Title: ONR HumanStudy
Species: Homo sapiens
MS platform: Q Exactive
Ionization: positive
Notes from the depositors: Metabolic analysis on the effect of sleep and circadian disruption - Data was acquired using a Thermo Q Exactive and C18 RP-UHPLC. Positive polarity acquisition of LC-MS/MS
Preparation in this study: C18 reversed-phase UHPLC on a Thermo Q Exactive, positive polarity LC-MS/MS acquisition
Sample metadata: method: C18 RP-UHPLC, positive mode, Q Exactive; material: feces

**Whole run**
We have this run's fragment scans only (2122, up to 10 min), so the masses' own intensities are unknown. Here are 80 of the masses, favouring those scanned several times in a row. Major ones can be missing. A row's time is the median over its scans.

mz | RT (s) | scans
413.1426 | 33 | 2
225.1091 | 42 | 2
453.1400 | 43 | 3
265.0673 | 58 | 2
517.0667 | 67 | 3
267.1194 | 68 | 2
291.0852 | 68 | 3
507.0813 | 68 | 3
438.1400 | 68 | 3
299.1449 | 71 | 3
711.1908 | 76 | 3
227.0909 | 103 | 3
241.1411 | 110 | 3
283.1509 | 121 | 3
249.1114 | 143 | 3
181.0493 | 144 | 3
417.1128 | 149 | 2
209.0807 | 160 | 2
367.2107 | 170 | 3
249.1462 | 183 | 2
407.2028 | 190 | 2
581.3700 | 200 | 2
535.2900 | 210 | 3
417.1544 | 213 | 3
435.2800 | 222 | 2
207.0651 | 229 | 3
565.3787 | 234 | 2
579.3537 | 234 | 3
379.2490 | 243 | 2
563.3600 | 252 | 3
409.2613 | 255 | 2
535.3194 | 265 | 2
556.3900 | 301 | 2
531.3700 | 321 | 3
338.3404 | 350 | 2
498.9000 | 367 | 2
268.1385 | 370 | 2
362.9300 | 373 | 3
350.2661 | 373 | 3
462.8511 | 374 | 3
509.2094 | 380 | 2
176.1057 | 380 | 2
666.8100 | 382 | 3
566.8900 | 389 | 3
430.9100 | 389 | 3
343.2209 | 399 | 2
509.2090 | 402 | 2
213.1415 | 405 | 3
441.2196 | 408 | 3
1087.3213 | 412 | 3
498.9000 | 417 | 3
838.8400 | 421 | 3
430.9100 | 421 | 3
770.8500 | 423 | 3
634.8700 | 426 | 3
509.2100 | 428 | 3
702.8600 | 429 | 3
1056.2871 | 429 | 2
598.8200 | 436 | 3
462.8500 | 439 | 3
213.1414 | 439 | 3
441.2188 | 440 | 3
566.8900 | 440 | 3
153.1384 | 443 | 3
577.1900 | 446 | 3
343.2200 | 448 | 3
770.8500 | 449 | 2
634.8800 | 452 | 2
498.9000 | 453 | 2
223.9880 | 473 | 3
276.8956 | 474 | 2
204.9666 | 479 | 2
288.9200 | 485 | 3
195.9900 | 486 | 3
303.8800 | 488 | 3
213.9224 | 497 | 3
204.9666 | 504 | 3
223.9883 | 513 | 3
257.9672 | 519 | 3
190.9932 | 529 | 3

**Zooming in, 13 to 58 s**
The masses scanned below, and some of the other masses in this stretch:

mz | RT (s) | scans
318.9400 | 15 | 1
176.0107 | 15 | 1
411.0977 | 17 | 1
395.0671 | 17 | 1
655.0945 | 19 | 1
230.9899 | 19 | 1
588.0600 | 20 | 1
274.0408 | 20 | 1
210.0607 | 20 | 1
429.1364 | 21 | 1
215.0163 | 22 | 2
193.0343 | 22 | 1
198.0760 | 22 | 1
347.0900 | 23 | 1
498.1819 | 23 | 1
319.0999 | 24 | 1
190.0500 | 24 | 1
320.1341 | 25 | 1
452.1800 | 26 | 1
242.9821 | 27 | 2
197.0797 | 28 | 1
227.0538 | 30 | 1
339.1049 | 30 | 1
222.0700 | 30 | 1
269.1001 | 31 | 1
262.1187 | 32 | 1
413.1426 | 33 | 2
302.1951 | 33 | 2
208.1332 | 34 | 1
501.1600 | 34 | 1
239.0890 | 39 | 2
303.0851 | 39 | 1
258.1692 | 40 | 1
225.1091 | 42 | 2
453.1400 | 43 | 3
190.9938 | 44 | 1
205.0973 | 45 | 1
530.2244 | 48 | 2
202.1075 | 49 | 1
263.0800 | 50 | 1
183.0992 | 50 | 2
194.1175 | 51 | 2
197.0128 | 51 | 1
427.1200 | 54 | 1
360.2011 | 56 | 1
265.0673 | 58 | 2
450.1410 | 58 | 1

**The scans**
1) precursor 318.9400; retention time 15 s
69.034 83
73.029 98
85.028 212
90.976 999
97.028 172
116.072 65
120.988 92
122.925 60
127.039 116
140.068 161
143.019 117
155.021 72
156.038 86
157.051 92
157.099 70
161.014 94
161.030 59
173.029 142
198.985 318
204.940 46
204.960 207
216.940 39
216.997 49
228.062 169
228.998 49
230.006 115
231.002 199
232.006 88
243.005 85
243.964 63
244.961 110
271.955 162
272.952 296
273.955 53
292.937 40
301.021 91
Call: Fragments with one fitting formula: 116.072 C5H10NO2+, 85.028 C4H5O2+, 73.029 C3H5O2+, 69.034 C4H5O+.

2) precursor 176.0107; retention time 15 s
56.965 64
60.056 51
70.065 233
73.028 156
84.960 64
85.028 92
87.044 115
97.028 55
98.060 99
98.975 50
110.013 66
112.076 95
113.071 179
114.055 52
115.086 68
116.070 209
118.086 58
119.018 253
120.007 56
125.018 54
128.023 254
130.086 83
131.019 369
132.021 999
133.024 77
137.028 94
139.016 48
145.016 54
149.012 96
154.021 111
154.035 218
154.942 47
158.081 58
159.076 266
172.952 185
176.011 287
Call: Losses from the precursor: CO2 to 132.021. Fragments with one fitting formula: 87.044 C4H7O2+, 85.028 C4H5O2+, 73.028 C3H5O2+.

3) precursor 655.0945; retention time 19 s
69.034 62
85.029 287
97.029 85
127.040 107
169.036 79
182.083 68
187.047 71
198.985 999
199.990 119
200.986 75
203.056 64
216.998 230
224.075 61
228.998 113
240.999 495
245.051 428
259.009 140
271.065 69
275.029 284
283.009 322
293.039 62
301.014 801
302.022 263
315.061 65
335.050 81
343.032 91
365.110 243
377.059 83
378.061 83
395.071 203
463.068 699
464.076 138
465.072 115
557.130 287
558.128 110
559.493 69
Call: Fragments with one fitting formula: 97.029 C5H5O2+, 85.029 C4H5O2+, 69.034 C4H5O+.

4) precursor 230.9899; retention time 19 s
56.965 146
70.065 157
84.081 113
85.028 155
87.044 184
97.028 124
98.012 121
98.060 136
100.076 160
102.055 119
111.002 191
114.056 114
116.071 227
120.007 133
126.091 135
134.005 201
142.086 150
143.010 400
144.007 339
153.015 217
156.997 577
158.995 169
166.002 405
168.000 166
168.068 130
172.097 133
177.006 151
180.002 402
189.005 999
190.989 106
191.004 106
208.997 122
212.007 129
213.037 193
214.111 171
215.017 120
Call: Not annotated.

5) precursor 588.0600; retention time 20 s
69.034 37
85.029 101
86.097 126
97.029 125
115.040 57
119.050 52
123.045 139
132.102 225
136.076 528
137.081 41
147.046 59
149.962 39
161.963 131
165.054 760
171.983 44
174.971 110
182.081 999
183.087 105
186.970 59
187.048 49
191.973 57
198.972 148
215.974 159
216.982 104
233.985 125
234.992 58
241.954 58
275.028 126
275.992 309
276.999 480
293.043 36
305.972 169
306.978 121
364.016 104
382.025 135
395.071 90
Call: Fragments with one fitting formula: 123.045 C7H7O2+, 97.029 C5H5O2+, 86.097 C5H12N+, 85.029 C4H5O2+.

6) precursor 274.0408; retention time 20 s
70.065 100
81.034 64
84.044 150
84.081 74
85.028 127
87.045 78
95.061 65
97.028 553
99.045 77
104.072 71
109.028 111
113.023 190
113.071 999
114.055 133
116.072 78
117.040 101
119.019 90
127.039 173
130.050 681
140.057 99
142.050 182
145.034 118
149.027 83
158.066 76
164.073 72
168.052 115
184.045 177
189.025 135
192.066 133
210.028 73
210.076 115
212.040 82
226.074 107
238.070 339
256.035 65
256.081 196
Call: Fragments with one fitting formula: 116.072 C5H10NO2+, 104.072 C4H10NO2+, 99.045 C5H7O2+, 87.045 C4H7O2+, 84.081 C5H10N+, 81.034 C5H5O+, 70.065 C4H8N+.

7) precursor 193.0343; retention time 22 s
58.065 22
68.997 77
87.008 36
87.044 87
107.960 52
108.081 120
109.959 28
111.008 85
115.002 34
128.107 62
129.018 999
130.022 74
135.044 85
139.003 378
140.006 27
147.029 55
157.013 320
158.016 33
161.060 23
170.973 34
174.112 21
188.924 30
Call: Level 3: C6H8O7 | [M+H]+ | Citric acid or isomer | O=C(O)CC(O)(CC(=O)O)C(=O)O.
Peak assignments:
- 157.013 C6H5O5+ (2 H2O lost)
- 147.029 C5H7O5+ (CH2O2 lost)
- 129.018 C5H5O4+ (CH2O2 + H2O lost)
- 115.002 C4H3O4+ (C2H6O3 lost)
- 111.008 C5H3O3+
- 87.008 C3H3O3+
- 68.997 C3HO2+

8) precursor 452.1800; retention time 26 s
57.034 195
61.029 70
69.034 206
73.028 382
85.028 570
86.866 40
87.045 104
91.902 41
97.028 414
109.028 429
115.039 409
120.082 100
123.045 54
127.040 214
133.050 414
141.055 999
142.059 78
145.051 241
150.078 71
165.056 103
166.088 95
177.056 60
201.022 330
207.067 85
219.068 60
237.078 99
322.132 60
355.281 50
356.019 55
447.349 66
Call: Ion formula C18H30NO12+; adduct and structure open. (p = 1.00). Class: Organooxygen compounds.
Peak assignments:
- 165.056 C9H9O3+
- 141.055 C7H9O3+
- 133.050 C5H9O4+
- 123.045 C7H7O2+
- 115.039 C5H7O3+
- 109.028 C6H5O2+
- 97.028 C5H5O2+
- 87.045 C4H7O2+
- 85.028 C4H5O2+
- 73.028 C3H5O2+
- 69.034 C4H5O+
- 61.029 C2H5O2+
- 57.034 C3H5O+

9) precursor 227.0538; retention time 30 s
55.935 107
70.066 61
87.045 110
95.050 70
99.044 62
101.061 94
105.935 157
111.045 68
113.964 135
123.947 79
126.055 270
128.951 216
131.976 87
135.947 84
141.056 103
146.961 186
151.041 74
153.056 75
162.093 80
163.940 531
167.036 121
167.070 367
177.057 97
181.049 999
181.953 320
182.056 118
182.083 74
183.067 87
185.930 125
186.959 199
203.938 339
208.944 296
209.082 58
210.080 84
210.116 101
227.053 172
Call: Likely formula C10H10O6 ([M+H]+, ion C10H11O6+). Some main peaks are unassigned, so the spectrum may be mixed.

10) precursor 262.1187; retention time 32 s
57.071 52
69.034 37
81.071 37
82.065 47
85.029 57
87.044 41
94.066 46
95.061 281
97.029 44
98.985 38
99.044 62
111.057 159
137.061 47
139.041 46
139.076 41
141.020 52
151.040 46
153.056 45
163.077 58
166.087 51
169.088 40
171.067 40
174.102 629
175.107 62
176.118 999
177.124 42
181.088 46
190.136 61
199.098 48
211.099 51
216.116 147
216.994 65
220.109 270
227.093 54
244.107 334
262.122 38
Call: Likely formula C13H15N3O3 ([M+H]+, ion C13H16N3O3+). (p = 0.91). Class: Carboxylic acids and derivatives.
Peak assignments:
- 244.107 C13H14N3O2+ (H2O lost)
- 220.109 C11H14N3O2+ (C2H2O lost)
- 176.118 C10H14N3+ (C3H2O3 lost)
- 174.102 C10H12N3+ (C3H4O3 lost)
- 166.087 C9H12NO2+ (C4H4N2O lost)
- 153.056 C8H9O3+
- 151.040 C8H7O3+
- 139.076 C8H11O2+
- 111.057 C5H7N2O+
- 99.044 C5H7O2+
- 97.029 C5H5O2+
- 95.061 C5H7N2+
- 94.066 C6H8N+
- 87.044 C4H7O2+
- 85.029 C4H5O2+
- 82.065 C5H8N+
- 57.071 C4H9+

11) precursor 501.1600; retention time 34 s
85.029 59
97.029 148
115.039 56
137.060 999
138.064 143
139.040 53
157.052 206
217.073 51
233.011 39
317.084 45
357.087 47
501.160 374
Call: Likely formula C20H30O13 ([M+Na]+, ion C20H30NaO13+). (p = 0.93).
Peak assignments:
- 501.160 C20H30NaO13+ (precursor)
- 317.084 C11H18NaO9+
- 139.040 C7H7O3+
- 137.060 C8H9O2+
- 115.039 C5H7O3+
- 97.029 C5H5O2+
- 85.029 C4H5O2+

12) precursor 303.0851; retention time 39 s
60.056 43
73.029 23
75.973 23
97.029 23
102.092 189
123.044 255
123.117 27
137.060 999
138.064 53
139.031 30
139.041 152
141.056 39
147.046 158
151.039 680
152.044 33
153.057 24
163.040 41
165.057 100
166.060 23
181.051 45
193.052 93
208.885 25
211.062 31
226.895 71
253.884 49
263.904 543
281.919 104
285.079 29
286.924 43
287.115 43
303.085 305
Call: Likely formula C16H14O6 ([M+H]+, ion C16H15O6+). (p = 0.92).
Peak assignments:
- 303.085 C16H15O6+ (precursor)
- 151.039 C8H7O3+
- 137.060 C8H9O2+
- 123.044 C7H7O2+

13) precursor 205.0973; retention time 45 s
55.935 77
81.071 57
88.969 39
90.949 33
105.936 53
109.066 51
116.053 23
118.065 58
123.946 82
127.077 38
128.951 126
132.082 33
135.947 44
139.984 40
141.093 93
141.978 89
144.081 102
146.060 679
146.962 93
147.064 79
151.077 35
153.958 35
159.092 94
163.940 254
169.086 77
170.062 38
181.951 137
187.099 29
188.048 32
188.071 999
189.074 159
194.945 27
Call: Likely formula C11H12N2O2 ([M+H]+, ion C11H13N2O2+). (p = 0.95).
Candidates for C11H12N2O2 [M+H]+, with the chance of each:
- Tryptophan, NC(Cc1c[nH]c2ccccc12)C(=O)O, p=0.26
- 2-(1H-indol-3-ylmethylamino)acetic acid, O=C(O)CNCc1c[nH]c2ccccc12, p=0.16
- something else, p=0.58
Peak assignments:
- 188.071 C11H10NO2+ (NH3 lost)
- 159.092 C10H11N2+ (CH2O2 lost)
- 146.060 C9H8NO+ (C2H5NO lost)
- 144.081 C10H10N+ (CH3NO2 lost)
- 118.065 C8H8N+ (C3H5NO2 lost)
- 109.066 C7H9O+ (C4H4N2O lost)
- 81.071 C6H9+

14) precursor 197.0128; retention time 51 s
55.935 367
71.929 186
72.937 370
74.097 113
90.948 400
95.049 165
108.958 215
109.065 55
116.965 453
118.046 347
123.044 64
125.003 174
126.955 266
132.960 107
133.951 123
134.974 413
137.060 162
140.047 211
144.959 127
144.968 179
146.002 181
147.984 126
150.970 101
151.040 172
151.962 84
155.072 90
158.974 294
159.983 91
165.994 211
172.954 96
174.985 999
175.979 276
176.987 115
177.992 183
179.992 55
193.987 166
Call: Reads as inorganic or metal-containing ion. (p = 0.80)

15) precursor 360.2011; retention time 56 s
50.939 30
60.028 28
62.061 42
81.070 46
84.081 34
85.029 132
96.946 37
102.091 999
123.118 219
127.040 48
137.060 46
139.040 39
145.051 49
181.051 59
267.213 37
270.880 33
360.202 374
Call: Likely formula C17H29NO7 ([M+H]+, ion C17H30NO7+). This scan alone may not settle the call. (p = 0.84).
Candidates for C17H29NO7 [M+H]+, with the chance of each:
- CC1(C)CC(OC(=O)CC(CC(=O)O)C(=O)O)CC(C)(C)N1CCO (in silico), p=0.11
- something else, p=0.89
Peak assignments:
- 360.202 C17H30NO7+ (precursor)
- 181.051 C9H9O4+
- 145.051 C6H9O4+
- 137.060 C8H9O2+
- 127.040 C6H7O3+
- 102.091 C5H12NO+
- 85.029 C4H5O2+
- 81.070 C6H9+
- 62.061 C2H8NO+

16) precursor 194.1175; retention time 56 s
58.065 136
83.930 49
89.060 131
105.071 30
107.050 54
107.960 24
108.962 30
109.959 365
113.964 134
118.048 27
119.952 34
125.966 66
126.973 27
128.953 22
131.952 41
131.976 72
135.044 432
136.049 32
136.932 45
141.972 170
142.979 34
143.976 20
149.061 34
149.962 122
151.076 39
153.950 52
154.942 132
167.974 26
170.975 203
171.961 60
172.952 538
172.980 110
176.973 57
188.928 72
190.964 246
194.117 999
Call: Ion formula probably C11H16NO2+. Some main peaks are unassigned, so the spectrum may be mixed.

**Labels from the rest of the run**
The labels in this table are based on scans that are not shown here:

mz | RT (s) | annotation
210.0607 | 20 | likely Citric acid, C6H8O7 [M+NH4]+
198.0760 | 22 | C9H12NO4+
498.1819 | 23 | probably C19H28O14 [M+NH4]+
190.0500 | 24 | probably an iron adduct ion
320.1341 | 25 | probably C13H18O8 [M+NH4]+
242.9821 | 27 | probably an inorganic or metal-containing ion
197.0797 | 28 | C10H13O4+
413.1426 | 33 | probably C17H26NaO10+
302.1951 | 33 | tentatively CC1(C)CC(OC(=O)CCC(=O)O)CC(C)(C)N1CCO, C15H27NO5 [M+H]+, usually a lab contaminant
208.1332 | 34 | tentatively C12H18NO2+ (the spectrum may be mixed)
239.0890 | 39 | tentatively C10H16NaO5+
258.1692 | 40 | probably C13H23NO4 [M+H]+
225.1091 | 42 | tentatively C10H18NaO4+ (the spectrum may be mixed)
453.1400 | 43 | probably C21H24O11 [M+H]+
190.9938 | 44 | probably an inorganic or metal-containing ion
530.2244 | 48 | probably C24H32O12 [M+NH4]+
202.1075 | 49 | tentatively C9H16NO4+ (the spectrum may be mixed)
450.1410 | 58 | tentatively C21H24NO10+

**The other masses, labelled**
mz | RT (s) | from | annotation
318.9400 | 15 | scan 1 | unknown
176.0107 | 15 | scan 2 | unknown
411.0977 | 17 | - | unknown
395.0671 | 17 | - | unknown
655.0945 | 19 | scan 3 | unknown
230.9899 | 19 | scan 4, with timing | probably [M+K]+ of the molecule that gives 210.0607 (likely Citric acid)
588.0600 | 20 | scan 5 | unknown
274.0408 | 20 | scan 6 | unknown
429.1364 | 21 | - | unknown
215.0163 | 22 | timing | probably [M+Na]+ of the molecule that gives 210.0607 (likely Citric acid)
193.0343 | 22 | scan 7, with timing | probably [M+H]+ of the molecule that gives 210.0607 (likely Citric acid)
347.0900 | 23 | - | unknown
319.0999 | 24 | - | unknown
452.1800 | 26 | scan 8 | C18H30NO12+
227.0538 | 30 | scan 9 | probably C10H10O6 [M+H]+ (the spectrum may be mixed)
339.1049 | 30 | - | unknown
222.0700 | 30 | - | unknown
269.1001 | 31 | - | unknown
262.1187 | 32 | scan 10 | probably C13H15N3O3 [M+H]+
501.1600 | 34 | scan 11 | probably C20H30O13 [M+Na]+
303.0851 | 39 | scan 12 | probably C16H14O6 [M+H]+
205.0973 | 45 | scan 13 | probably C11H12N2O2 [M+H]+
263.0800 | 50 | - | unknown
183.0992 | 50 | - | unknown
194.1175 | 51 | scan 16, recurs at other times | tentatively C11H16NO2+ (the spectrum may be mixed) (perhaps background, or a peak's tail)
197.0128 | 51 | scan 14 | probably an inorganic or metal-containing ion
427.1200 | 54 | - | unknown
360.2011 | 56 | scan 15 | probably C17H29NO7 [M+H]+
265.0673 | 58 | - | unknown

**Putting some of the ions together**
- At 20 s, 4 masses probably come from one molecule, likely Citric acid (C6H8O7): 210.0607 [M+NH4]+, 193.0343 [M+H]+, 215.0163 [M+Na]+ and 230.9899 [M+K]+.